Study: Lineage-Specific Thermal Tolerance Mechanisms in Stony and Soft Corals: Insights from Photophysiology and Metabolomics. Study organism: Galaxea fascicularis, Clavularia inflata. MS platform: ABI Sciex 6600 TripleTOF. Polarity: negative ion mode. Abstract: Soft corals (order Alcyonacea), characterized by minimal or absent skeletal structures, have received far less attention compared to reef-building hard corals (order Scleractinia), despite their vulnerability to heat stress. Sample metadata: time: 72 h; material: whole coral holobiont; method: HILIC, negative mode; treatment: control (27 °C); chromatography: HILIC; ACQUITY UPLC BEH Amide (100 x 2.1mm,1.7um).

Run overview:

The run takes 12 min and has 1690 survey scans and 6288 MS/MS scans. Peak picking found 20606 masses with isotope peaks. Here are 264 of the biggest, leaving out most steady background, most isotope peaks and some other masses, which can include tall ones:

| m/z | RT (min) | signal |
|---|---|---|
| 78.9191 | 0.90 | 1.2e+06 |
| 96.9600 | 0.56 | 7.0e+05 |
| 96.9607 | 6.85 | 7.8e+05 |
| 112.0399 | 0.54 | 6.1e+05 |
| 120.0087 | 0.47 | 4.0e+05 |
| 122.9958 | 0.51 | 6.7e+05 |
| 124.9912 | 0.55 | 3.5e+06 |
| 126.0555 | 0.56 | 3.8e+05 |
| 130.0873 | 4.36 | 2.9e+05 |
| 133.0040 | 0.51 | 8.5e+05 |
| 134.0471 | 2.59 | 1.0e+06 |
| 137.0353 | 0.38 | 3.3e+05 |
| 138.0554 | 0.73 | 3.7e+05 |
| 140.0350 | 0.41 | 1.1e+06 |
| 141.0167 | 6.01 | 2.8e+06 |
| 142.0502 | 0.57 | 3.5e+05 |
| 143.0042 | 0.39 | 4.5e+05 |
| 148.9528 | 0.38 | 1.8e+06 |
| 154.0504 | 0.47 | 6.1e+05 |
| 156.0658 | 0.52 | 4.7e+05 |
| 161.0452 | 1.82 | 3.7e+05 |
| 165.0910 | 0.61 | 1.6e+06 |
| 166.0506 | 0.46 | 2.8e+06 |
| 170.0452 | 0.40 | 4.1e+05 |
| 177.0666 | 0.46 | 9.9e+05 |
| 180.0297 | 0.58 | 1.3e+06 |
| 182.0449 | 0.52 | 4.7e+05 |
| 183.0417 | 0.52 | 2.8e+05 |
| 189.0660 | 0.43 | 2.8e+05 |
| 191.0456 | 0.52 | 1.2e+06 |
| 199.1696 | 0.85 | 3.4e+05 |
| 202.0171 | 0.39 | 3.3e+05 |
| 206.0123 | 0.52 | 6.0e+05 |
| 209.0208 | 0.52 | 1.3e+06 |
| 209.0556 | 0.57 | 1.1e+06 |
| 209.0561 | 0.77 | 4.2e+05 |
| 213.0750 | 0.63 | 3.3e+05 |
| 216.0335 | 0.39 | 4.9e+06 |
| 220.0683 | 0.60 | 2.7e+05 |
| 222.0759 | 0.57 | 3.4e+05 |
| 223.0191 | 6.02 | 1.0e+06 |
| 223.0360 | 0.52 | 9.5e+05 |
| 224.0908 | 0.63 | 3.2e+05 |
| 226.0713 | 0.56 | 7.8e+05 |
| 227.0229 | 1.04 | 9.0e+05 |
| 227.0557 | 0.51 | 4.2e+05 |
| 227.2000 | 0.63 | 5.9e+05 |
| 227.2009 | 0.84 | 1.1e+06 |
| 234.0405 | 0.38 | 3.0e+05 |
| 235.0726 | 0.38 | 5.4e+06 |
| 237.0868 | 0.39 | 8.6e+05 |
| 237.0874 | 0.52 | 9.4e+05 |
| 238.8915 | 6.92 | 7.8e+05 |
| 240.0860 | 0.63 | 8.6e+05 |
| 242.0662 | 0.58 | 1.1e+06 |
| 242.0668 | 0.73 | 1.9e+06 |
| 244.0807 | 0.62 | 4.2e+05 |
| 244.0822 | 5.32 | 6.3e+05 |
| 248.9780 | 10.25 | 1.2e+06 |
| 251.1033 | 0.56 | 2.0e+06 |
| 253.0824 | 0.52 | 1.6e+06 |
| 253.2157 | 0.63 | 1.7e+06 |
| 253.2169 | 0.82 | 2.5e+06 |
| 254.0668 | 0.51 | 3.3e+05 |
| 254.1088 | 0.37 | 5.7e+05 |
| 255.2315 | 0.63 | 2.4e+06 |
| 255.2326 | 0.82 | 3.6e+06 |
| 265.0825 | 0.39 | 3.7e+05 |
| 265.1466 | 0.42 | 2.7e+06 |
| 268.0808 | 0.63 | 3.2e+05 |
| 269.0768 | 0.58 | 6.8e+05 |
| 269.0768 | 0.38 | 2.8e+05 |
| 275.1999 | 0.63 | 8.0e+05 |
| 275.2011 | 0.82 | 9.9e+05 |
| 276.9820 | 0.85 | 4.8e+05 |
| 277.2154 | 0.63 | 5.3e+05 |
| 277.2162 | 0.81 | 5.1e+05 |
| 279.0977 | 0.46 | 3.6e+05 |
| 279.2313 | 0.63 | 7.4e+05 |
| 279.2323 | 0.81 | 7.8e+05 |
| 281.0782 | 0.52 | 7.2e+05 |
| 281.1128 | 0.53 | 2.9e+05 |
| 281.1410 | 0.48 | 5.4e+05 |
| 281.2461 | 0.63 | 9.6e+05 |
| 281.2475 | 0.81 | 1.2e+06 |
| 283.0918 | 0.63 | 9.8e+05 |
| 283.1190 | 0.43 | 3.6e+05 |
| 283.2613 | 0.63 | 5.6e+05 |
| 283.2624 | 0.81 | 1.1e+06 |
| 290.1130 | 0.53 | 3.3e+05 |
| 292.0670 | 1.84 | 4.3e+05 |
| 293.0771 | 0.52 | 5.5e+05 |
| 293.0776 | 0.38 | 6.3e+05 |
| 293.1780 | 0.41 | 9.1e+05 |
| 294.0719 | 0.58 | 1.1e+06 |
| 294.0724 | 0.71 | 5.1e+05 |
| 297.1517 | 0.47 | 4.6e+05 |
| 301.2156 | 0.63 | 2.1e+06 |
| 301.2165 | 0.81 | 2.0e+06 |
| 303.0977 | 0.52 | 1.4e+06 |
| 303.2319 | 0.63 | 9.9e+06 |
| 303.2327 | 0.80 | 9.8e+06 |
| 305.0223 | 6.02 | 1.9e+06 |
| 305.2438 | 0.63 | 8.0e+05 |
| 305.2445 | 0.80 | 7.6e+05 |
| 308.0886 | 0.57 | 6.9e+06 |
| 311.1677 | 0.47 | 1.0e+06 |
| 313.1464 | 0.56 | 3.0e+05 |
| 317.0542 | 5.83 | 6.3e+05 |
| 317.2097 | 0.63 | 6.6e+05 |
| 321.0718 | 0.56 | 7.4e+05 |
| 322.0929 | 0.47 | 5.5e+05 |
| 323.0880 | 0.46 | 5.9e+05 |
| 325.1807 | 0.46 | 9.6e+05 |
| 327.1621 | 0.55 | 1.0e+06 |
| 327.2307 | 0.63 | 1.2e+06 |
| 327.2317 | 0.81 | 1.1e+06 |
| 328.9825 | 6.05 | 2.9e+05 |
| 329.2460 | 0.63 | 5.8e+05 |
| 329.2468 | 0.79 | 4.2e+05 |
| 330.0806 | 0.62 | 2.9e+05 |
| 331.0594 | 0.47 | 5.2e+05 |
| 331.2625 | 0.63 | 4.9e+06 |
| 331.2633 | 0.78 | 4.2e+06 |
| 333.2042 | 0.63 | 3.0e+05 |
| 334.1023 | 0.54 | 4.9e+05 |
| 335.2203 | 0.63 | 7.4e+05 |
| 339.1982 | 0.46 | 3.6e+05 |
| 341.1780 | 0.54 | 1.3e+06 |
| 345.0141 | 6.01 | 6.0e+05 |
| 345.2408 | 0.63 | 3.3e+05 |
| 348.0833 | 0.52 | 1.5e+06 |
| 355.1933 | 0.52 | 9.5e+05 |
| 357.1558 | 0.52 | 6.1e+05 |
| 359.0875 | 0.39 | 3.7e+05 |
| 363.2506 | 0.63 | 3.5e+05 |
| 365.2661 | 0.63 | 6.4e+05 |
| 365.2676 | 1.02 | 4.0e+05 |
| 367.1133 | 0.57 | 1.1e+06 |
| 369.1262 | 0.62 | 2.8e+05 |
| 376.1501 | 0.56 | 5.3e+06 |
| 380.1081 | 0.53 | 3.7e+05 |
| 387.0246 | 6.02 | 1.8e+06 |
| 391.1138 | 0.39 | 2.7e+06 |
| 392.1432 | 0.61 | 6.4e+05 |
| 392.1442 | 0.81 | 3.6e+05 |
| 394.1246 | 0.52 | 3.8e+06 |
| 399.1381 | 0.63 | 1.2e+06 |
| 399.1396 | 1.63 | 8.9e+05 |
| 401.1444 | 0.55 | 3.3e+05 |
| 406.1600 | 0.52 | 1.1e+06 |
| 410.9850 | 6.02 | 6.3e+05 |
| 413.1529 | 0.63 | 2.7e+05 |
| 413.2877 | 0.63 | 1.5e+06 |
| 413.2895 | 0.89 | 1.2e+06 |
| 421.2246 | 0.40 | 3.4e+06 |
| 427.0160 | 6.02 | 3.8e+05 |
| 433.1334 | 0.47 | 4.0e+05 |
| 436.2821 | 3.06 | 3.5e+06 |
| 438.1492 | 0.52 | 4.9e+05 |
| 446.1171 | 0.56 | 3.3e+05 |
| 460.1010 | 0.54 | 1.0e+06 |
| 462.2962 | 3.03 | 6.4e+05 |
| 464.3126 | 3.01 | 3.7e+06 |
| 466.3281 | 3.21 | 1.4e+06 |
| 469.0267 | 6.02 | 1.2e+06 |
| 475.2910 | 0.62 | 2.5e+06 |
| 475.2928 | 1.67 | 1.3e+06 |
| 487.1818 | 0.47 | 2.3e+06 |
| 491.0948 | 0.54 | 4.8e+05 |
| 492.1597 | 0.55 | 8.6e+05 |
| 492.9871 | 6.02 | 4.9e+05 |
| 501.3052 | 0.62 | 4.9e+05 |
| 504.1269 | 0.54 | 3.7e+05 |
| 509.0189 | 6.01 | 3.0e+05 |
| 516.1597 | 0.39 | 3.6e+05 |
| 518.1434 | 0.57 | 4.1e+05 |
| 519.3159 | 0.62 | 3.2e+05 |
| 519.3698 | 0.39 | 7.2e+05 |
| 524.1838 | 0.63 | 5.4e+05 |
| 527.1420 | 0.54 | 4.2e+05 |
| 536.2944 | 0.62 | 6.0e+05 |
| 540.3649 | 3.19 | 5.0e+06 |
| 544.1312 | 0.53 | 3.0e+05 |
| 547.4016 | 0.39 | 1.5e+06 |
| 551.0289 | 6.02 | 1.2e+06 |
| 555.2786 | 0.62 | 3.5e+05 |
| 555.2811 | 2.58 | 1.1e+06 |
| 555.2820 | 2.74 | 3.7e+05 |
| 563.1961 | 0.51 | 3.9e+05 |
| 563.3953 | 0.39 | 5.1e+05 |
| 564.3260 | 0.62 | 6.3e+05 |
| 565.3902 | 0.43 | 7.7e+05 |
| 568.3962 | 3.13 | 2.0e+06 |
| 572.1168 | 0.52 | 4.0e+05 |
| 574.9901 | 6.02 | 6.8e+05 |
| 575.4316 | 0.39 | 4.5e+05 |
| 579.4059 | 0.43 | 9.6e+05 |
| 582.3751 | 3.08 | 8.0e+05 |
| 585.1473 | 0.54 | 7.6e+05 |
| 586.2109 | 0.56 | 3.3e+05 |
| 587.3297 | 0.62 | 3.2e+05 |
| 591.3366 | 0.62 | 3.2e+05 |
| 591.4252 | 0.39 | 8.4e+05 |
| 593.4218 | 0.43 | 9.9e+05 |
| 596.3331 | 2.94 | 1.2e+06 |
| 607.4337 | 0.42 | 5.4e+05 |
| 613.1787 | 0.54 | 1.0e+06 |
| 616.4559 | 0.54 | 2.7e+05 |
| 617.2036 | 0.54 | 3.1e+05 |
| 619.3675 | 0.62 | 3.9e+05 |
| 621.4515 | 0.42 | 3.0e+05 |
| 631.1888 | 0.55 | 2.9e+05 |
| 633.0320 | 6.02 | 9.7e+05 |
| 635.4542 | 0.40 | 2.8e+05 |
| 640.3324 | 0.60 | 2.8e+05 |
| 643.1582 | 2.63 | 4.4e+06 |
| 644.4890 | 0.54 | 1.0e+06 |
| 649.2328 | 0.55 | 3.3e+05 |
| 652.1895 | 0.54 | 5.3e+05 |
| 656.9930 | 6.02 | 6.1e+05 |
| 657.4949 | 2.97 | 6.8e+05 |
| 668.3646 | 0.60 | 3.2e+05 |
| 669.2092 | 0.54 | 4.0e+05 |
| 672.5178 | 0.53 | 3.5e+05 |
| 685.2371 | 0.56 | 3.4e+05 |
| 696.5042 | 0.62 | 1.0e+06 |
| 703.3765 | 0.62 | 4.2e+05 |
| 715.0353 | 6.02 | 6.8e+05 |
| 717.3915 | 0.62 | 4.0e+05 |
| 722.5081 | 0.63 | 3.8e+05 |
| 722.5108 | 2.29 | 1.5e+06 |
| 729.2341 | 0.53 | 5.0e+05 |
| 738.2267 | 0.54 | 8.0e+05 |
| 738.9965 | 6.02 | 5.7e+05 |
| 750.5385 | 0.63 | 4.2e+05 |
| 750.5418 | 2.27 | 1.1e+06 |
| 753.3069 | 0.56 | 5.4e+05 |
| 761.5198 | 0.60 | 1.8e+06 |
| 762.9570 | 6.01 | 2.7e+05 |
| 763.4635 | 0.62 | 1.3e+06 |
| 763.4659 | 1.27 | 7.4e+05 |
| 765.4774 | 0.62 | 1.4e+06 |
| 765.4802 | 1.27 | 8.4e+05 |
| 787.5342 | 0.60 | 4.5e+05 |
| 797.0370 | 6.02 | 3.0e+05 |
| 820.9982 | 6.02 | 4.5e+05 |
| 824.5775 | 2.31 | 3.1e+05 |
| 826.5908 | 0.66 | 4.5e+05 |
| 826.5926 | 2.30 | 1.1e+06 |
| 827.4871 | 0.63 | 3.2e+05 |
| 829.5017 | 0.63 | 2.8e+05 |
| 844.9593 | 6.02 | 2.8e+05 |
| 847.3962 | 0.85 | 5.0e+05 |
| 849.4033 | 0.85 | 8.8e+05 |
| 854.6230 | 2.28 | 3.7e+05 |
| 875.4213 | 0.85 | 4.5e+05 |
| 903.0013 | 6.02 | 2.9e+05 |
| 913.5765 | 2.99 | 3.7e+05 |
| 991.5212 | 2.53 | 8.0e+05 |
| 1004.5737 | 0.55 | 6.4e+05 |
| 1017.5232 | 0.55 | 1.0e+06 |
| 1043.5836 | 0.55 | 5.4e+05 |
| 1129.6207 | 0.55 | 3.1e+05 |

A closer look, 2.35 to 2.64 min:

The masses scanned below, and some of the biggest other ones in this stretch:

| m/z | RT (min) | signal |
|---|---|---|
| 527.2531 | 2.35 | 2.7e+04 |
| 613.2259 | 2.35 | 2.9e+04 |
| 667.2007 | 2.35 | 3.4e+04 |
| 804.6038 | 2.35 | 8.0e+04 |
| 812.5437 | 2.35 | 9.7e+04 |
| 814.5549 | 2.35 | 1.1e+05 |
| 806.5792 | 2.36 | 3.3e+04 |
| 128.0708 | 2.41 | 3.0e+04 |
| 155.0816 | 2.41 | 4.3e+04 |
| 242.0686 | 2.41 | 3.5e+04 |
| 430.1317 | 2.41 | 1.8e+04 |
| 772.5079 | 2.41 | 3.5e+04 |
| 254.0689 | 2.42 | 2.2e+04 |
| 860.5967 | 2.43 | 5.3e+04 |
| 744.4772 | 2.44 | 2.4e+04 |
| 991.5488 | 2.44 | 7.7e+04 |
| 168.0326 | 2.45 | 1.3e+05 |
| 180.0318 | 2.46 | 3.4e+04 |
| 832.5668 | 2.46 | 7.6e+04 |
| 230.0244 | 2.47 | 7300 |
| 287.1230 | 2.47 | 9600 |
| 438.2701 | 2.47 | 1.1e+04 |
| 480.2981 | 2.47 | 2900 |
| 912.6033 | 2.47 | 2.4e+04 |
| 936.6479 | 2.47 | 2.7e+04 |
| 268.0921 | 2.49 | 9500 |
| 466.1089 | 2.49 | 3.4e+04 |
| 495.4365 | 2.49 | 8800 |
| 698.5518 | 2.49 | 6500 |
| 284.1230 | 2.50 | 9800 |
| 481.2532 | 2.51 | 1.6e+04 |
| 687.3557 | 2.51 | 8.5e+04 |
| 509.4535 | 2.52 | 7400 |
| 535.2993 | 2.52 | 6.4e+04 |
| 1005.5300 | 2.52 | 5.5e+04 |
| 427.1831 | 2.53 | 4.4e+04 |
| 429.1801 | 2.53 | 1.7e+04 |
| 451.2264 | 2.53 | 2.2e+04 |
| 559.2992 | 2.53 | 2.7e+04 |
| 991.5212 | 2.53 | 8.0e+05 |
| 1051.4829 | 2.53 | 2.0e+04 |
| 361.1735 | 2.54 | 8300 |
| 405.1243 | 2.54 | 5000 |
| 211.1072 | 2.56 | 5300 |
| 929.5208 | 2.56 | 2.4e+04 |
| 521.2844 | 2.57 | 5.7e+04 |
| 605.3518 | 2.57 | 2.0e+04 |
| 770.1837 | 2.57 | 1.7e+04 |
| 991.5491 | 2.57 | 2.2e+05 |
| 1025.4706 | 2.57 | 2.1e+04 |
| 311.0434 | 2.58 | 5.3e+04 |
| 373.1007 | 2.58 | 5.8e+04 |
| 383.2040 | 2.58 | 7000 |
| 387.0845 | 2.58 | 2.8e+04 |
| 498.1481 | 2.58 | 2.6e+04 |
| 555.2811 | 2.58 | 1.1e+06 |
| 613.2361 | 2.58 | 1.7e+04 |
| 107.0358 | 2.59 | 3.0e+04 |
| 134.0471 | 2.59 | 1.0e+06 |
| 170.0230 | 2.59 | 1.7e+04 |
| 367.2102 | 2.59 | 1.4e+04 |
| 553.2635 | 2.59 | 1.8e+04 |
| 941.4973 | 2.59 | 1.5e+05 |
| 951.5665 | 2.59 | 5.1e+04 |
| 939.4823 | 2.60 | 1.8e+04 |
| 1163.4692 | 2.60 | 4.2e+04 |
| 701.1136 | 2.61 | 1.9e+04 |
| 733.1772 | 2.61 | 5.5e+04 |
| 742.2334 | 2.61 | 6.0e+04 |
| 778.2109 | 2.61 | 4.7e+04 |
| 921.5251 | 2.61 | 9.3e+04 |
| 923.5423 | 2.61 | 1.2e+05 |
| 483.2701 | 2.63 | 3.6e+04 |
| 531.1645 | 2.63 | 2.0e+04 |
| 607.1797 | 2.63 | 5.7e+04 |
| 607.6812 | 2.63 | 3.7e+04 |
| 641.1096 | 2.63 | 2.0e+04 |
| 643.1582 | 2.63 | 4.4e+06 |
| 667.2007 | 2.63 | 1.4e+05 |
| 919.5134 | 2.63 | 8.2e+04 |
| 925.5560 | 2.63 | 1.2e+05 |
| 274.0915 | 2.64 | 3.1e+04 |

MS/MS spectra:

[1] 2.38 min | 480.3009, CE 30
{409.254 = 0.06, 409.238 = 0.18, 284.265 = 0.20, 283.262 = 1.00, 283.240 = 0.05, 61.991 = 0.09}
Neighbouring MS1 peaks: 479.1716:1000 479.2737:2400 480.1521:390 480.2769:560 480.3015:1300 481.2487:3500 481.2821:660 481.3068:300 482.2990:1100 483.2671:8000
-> Tentative formulas, best first: C23H48NO5P2- 0.11. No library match. The spectrum may be mixed.

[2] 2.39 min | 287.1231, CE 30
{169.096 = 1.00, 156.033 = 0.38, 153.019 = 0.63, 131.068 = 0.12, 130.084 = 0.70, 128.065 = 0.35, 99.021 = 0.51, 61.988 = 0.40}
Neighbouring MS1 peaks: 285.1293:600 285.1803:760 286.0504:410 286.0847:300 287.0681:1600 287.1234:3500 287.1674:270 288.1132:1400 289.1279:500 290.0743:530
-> Ion formula probably C12H19N2O6-. Likely class: Carboxylic acids and derivatives. A better scan would help confirm this.
Peaks:
169.096 C8H13N2O2-
153.019 C7H5O4-
99.021 C3H3N2O2-

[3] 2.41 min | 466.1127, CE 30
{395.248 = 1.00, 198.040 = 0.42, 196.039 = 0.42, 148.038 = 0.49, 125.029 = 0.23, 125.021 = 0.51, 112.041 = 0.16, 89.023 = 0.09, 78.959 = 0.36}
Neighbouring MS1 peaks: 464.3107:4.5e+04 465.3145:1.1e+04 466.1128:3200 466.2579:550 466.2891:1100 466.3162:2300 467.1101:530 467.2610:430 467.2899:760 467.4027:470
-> Low-mass fragments fit 112.041 C5H6NO2-, 89.023 C3H5O3-. No confident formula. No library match. The spectrum may be mixed.

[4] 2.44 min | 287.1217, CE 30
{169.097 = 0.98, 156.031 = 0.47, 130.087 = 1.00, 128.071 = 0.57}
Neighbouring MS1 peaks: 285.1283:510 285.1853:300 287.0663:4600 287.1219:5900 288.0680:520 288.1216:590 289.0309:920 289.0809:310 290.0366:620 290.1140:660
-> Ion formula probably C12H19N2O6-. Likely class: Carboxylic acids and derivatives. A better scan would help confirm this.
Peaks:
169.097 C8H13N2O2-
156.031 C6H6NO4-
130.087 C6H12NO2-
128.071 C6H10NO2-

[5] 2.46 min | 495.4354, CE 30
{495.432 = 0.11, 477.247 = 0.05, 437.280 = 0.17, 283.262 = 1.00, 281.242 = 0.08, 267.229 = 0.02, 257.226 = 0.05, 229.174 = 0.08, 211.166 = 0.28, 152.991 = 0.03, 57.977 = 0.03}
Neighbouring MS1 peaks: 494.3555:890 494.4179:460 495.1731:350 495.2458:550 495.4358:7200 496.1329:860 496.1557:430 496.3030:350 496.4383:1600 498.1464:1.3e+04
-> The ion is C31H59O4-. Likely class: Fatty Acyls. A better scan would help confirm this.
Peaks:
283.262 C18H35O2-
257.226 C19H29-

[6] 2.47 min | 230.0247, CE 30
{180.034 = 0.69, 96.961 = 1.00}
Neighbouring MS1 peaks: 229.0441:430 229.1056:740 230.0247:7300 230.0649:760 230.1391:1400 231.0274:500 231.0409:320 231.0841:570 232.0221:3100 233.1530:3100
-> Ion formula probably C6H13ClNO4S-. This ion alone may not settle the call.
Peaks:
180.034 C5H10NO4S- (CH3Cl lost)
96.961 HO4S-

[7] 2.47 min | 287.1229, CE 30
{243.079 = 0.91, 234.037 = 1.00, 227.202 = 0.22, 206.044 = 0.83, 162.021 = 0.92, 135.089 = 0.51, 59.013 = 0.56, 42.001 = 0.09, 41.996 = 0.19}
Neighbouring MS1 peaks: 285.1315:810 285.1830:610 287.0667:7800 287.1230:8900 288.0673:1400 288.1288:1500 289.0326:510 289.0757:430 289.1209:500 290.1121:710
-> Ion formula probably C12H19N2O6-. A better scan would help confirm this. Some main peaks are unassigned, so the spectrum may be mixed.

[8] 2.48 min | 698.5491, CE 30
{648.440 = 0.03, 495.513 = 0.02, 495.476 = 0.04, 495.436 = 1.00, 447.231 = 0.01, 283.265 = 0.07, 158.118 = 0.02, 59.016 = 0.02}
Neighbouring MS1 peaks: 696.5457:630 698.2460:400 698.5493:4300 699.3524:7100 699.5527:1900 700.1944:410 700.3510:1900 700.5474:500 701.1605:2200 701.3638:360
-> Tentative formulas, best first: C40H76NO8- 0.18. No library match.

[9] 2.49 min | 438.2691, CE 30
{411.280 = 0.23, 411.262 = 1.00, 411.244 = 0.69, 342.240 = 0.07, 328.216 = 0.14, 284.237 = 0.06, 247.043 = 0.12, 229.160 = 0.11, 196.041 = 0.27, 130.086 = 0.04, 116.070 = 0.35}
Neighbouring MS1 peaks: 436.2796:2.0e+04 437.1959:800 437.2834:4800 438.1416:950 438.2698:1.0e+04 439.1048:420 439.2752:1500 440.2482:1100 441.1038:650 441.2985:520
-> Neutral losses: HCN to 411.262. Tentative formulas, best first: C20H40NO9- 0.50. Under C20H40NO9-: assigned product ions: 411.262 C19H39O9-, 328.216 C17H30NO5-, 229.160 C16H21O-, 130.086 C6H12NO2-, 116.070 C5H10NO2-. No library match.

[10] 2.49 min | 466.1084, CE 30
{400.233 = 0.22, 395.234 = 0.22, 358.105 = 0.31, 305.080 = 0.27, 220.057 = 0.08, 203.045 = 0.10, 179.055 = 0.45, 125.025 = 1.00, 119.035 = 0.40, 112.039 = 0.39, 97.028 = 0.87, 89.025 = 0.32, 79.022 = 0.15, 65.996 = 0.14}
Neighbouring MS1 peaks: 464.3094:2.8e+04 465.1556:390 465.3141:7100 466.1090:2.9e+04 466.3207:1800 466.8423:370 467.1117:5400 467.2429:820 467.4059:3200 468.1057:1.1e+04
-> Tentative formulas, best first: C22H25ClNO6S- 0.16. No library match.

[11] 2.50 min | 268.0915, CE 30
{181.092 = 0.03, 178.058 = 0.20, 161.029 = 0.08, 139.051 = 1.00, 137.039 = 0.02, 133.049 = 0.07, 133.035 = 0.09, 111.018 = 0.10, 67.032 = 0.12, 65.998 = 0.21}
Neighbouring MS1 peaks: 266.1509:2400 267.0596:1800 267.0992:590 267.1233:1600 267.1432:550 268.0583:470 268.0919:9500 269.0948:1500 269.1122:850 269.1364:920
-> Likely formula C11H15N3O5 ([M-H]-, ion C11H14N3O5-). Likely class: Carboxylic acids and derivatives.
Peaks:
139.051 C6H7N2O2-
67.032 C3H3N2-
65.998 C3NO-

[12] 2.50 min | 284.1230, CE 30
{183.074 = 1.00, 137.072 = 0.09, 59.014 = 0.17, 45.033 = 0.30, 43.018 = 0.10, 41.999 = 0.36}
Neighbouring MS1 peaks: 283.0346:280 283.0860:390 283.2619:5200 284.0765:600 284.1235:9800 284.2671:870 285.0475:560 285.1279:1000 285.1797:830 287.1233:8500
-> Low-mass fragments fit 59.014 C2H3O2-, 45.033 C2H5O-, 43.018 C2H3O-. Tentative formulas, best first: C10H23NO6P- 0.16. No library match.

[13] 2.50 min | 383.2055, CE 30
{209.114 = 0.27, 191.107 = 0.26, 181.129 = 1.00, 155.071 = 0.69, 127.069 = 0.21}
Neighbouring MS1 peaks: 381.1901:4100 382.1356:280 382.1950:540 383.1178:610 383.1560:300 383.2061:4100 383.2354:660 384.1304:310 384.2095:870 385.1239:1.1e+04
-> Ion formula probably C20H31O7-. This ion alone may not settle the call. Some main peaks are unassigned, so the spectrum may be mixed.

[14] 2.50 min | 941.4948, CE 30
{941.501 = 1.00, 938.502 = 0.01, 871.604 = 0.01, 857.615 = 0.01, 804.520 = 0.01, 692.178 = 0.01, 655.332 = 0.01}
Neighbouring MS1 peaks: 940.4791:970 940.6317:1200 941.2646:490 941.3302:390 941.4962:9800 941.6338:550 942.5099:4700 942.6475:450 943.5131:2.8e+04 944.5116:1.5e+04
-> Ion formula probably C49H79ClO13P-. This ion alone may not settle the call.

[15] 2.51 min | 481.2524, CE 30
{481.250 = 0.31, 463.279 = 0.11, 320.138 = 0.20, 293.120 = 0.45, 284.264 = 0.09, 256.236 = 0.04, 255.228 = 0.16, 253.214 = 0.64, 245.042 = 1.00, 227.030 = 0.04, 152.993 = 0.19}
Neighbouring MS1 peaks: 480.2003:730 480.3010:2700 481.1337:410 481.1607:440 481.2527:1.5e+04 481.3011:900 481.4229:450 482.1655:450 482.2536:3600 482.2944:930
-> Ion formula probably C22H42O9P-. A better scan would help confirm this.

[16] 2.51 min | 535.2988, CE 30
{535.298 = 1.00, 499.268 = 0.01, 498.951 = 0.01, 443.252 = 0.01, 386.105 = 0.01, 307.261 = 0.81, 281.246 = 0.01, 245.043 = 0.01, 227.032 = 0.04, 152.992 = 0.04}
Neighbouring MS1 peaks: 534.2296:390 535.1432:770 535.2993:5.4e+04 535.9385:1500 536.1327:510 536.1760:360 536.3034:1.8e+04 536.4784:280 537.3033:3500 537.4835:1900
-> Tentatively the lipid LPG 20:2 (C26H49O9P, [M-H]-).
Peaks:
535.298 C26H48O9P- (precursor)
307.261 C20H35O2-
227.032 C6H12O7P-

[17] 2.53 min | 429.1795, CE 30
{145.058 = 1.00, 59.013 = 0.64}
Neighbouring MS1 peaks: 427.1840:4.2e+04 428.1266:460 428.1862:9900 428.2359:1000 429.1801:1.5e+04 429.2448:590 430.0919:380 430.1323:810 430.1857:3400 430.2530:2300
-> Ion formula probably C20H30ClN2O6-. This ion alone may not settle the call.

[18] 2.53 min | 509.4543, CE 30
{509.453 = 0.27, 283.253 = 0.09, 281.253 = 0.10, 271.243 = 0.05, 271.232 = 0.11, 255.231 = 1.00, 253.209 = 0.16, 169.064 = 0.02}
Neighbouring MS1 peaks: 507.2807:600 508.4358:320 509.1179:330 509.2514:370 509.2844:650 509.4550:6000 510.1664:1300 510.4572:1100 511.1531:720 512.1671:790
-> Ion formula probably C32H61O4-. A better scan would help confirm this.
Peaks:
509.453 C32H61O4- (precursor)
271.243 C20H31-
255.231 C16H31O2-

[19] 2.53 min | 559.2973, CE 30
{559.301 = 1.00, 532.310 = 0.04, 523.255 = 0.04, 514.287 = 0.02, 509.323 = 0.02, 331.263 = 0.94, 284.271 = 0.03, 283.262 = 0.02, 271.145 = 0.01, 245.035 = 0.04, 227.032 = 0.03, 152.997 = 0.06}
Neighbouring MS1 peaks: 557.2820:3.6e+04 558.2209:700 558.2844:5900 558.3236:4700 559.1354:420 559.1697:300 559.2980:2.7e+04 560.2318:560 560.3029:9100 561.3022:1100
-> Likely formula C28H49O9P ([M-H]-, ion C28H48O9P-). Likely class: Glycerophospholipids. A better scan would help confirm this.
Peaks:
559.301 C28H48O9P- (precursor)
331.263 C22H35O2-
245.035 C13H10O3P-
152.997 C3H6O5P-

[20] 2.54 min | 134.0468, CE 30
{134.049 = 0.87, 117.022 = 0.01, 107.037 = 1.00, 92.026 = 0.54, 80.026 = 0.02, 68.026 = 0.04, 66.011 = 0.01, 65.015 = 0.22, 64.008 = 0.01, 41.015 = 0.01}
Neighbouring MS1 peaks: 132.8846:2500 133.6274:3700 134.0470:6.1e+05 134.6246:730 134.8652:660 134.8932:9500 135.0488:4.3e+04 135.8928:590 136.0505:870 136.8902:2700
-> C5H5N5, seen as [M-H]-. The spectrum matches Adenine, Nc1ncnc2nc[nH]c12 (MSI level 2). Isomers are not excluded. (Organoheterocyclic compounds > Imidazopyrimidines).
Peaks:
134.049 C5H4N5- (precursor)
107.037 C4H3N4- (HCN lost)
92.026 C4H2N3- (CH2N2 lost)
80.026 C3H2N3- (C2H2N2 lost)
65.015 C3HN2- (C2H3N3 lost)

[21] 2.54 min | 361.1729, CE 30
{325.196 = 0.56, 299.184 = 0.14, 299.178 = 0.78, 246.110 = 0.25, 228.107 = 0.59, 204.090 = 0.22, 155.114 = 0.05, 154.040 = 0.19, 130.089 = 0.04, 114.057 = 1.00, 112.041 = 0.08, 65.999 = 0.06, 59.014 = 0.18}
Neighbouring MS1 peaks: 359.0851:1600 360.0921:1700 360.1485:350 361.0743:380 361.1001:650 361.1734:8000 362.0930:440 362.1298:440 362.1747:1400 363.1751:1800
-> Ion formula probably C19H25N2O5-. A better scan would help confirm this.
Peaks:
299.178 C18H23N2O2- (CH2O3 lost)
246.110 C14H16NO3-
130.089 C6H12NO2-
114.057 C5H8NO2-
112.041 C5H6NO2-
65.999 C3NO-
59.014 C2H3O2-

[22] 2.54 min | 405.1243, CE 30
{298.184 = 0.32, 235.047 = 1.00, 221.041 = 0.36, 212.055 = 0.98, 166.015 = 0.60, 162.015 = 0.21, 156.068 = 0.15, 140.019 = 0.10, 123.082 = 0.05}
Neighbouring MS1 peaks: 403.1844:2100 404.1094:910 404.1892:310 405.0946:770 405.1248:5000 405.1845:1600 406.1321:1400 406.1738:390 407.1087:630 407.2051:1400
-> Tentative formulas, best first: C14H21N4O10- 0.19. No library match.

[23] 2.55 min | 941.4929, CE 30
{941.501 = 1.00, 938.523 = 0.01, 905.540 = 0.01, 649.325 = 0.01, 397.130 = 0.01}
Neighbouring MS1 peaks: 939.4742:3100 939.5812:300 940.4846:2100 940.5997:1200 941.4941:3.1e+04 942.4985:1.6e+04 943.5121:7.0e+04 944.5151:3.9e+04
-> Ion formula probably C49H79ClO13P-. This ion alone may not settle the call.

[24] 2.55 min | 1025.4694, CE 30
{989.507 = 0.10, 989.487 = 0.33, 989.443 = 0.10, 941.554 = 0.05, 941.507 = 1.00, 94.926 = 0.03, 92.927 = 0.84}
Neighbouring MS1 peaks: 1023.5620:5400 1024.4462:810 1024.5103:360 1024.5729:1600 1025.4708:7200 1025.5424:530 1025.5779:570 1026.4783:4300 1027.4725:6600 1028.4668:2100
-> Neutral losses: HCl to 989.487, 2 H2O to 989.443. No confident formula. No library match.

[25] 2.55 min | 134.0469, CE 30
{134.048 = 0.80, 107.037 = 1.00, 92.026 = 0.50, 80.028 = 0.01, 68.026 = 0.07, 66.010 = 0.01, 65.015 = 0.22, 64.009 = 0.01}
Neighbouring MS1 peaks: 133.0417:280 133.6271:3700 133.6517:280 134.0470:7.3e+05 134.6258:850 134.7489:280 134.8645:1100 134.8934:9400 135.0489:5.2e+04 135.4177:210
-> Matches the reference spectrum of Adenine. Formula C5H5N5, ion [M-H]-, structure Nc1ncnc2nc[nH]c12. A positional isomer or stereoisomer could give the same spectrum. Compound class: Organoheterocyclic compounds > Imidazopyrimidines.
Peaks:
134.048 C5H4N5- (precursor)
107.037 C4H3N4- (HCN lost)
92.026 C4H2N3- (CH2N2 lost)
65.015 C3HN2- (C2H3N3 lost)

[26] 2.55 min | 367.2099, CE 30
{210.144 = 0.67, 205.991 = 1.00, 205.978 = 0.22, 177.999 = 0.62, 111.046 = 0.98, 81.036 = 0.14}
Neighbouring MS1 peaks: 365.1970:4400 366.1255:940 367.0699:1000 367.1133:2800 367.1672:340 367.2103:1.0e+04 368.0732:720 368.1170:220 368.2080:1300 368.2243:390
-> Ion formula probably C20H31O6-. A better scan would help confirm this. Some main peaks are unassigned, so the spectrum may be mixed.

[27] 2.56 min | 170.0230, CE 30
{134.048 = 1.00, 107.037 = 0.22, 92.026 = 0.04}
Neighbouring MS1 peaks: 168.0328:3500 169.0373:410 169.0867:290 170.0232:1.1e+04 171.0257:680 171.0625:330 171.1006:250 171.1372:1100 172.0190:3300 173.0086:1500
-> Elutes with scan 20, and together they fit one molecule, C5H5N5, as [M-H]- there and [M+Cl]- here. [M+Cl]- of C5H5N5; best candidate, uncertain: Adenine, Nc1nc[nH]c2ncnc1-2.
Peaks:
134.048 C5H4N5- (HCl lost)
107.037 C4H3N4- (CH2ClN lost)
92.026 C4H2N3- (CH3ClN2 lost)
Chance of each structure:
Adenine, Nc1nc[nH]c2ncnc1-2 as [M+Cl]- 52%
6-chloro-6,7-dihydro-3H-purin-2-amine, NC1=NC(Cl)c2[nH]cnc2N1 as [M-H]- 12%
2-Aminopurine, Nc1ncc2[nH]cnc2n1 as [M+Cl]- 7%
none of these 29%

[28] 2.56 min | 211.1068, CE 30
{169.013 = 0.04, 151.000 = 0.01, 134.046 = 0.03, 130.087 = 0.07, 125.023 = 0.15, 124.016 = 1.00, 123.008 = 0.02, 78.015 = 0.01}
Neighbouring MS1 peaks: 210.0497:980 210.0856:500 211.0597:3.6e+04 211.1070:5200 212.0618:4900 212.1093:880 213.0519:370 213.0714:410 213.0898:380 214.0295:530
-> Tentative formulas, best first: C10H15N2O3- 0.57. Top candidate: [M-H]- of C10H16N2O3. Under C10H15N2O3-: assigned ions: 130.087 C6H12NO2-, 125.023 C6H5O3-. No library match. The spectrum may be mixed.

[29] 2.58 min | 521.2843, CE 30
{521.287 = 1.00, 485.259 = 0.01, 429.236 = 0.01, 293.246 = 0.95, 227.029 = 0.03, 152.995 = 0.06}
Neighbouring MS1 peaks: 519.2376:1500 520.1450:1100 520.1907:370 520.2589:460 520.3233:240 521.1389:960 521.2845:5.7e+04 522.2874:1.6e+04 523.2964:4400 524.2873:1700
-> Likely formula C25H47O9P ([M-H]-, ion C25H46O9P-). Likely class: Glycerophospholipids.
Peaks:
521.287 C25H46O9P- (precursor)
293.246 C19H33O2-
152.995 C3H6O5P-

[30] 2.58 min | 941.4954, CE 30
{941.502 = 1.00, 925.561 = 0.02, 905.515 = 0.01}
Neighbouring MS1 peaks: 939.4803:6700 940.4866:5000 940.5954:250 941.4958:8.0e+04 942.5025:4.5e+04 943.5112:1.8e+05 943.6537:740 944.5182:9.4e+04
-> Ion formula probably C49H79ClO13P-. This ion alone may not settle the call.

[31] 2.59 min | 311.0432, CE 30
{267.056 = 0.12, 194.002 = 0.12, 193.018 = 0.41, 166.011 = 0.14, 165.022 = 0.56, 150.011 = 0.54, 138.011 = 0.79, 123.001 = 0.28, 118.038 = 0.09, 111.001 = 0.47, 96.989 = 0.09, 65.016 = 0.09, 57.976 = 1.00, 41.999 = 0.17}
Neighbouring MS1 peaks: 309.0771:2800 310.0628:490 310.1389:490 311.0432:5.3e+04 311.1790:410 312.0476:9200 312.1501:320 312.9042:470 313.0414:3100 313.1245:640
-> Neutral losses: CO2 to 267.056. Tentative formulas, best first: C11H11N4O5S- 0.13. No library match.

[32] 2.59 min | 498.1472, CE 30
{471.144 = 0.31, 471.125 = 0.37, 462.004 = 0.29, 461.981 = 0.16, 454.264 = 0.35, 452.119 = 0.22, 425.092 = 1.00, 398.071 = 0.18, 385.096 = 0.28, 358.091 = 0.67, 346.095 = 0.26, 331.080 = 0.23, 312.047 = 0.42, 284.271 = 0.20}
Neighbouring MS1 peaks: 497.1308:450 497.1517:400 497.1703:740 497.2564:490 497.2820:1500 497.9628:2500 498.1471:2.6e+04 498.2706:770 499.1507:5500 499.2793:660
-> No confident formula. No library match.

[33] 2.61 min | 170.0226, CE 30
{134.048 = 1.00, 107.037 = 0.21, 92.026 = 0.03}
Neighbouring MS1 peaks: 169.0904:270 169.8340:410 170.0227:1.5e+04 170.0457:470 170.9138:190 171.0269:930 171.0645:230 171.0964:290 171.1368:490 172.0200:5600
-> Comes out with scan 20, and the two masses fit one molecule, C5H5N5, as [M-H]- there and [M+Cl]- here. [M+Cl]- of C5H5N5; best candidate, uncertain: Adenine, Nc1nc[nH]c2ncnc1-2.
Peaks:
134.048 C5H4N5- (HCl lost)
107.037 C4H3N4- (CH2ClN lost)
Chance of each structure:
Adenine, Nc1nc[nH]c2ncnc1-2 as [M+Cl]- 52%
6-chloro-6,7-dihydro-3H-purin-2-amine, NC1=NC(Cl)c2[nH]cnc2N1 as [M-H]- 12%
2-Aminopurine, Nc1ncc2[nH]cnc2n1 as [M+Cl]- 7%
none of these 29%

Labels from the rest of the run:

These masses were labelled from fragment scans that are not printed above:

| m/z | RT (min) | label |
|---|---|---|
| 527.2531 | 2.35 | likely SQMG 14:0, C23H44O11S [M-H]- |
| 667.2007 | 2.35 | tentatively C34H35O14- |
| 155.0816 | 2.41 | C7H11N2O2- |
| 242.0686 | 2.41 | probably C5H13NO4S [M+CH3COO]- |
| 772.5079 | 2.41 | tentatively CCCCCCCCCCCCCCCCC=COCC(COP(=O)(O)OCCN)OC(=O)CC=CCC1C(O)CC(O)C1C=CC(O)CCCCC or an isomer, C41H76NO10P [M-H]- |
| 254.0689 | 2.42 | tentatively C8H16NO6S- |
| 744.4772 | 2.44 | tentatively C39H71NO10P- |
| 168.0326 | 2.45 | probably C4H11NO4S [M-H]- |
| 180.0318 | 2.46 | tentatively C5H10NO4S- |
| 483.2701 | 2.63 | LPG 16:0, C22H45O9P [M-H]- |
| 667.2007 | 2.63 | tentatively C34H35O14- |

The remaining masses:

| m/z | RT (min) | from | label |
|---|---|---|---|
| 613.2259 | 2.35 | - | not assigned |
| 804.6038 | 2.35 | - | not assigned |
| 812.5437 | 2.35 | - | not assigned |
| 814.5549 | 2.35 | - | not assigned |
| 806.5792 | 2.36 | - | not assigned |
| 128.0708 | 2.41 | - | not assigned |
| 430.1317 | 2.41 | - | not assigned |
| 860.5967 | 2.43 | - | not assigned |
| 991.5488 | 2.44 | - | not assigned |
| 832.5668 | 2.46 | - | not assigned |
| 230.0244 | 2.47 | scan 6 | tentatively C6H13ClNO4S- |
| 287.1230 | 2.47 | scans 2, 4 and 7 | tentatively C12H19N2O6- |
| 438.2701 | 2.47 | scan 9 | not assigned |
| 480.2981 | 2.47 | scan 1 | not assigned |
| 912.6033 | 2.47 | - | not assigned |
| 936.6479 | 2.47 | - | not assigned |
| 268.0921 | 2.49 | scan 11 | probably C11H15N3O5 [M-H]- |
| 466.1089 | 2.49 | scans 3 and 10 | not assigned |
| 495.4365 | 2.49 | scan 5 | probably C31H59O4- |
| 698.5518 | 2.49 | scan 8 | not assigned |
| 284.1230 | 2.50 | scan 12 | not assigned |
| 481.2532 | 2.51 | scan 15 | tentatively C22H42O9P- |
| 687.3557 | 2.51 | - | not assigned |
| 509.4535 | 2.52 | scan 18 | tentatively C32H61O4- |
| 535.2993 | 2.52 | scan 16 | tentatively LPG 20:2, C26H49O9P [M-H]- |
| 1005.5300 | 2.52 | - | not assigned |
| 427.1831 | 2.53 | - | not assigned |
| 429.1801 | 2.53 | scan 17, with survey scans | probably an isotope peak of 427.1831, and not the ion that its scan alone suggests |
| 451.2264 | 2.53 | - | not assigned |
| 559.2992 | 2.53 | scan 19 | probably C28H49O9P [M-H]- |
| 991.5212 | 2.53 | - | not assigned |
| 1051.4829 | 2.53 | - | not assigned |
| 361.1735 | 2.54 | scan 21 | tentatively C19H25N2O5- |
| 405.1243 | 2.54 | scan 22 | not assigned |
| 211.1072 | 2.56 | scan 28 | not assigned |
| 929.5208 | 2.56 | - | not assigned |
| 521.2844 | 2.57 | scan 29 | probably C25H47O9P [M-H]- |
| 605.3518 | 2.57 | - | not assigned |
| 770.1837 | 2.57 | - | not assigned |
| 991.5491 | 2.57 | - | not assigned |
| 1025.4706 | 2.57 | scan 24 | not assigned |
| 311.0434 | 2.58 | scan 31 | not assigned |
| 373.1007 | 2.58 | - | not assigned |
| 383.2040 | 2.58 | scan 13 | tentatively C20H31O7- (the spectrum may be mixed) |
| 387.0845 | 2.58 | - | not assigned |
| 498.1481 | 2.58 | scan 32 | not assigned |
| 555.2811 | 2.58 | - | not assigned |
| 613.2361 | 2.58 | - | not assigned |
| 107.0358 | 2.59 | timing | probably an in-source fragment of the molecule that gives 134.0471 (putatively Adenine) |
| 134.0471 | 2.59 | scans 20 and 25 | putatively Adenine, C5H5N5 [M-H]- |
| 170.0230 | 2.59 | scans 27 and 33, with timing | probably [M+Cl]- of the molecule that gives 134.0471 (putatively Adenine) |
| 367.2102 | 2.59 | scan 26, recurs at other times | tentatively C20H31O6- (the spectrum may be mixed) (perhaps background, or a peak's tail) |
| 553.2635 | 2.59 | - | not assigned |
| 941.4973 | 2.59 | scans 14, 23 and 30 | tentatively C49H79ClO13P- |
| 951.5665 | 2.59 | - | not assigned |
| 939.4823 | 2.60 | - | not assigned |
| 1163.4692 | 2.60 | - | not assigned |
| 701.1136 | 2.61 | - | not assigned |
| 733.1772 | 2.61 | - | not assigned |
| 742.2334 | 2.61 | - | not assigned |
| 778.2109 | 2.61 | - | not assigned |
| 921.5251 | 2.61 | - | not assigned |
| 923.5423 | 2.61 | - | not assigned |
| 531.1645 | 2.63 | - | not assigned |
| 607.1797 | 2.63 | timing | probably [M-H]- of the molecule that gives 667.2007 (tentatively C32H32O12) |
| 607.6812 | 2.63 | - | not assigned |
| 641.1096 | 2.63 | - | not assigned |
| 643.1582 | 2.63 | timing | probably [M+Cl]- of the molecule that gives 667.2007 (tentatively C32H32O12) |
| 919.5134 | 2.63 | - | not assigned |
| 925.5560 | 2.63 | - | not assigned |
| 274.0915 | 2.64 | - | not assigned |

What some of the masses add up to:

- At 2.59 min, 3 masses probably come from one molecule, putatively Adenine (C5H5N5): 134.0471 [M-H]-, 170.0230 [M+Cl]- and 107.0358 fragment.
- At 2.63 min, 3 masses probably come from one molecule, C32H32O12: 667.2007 [M+CH3COO]-, 607.1797 [M-H]- and 643.1582 [M+Cl]-.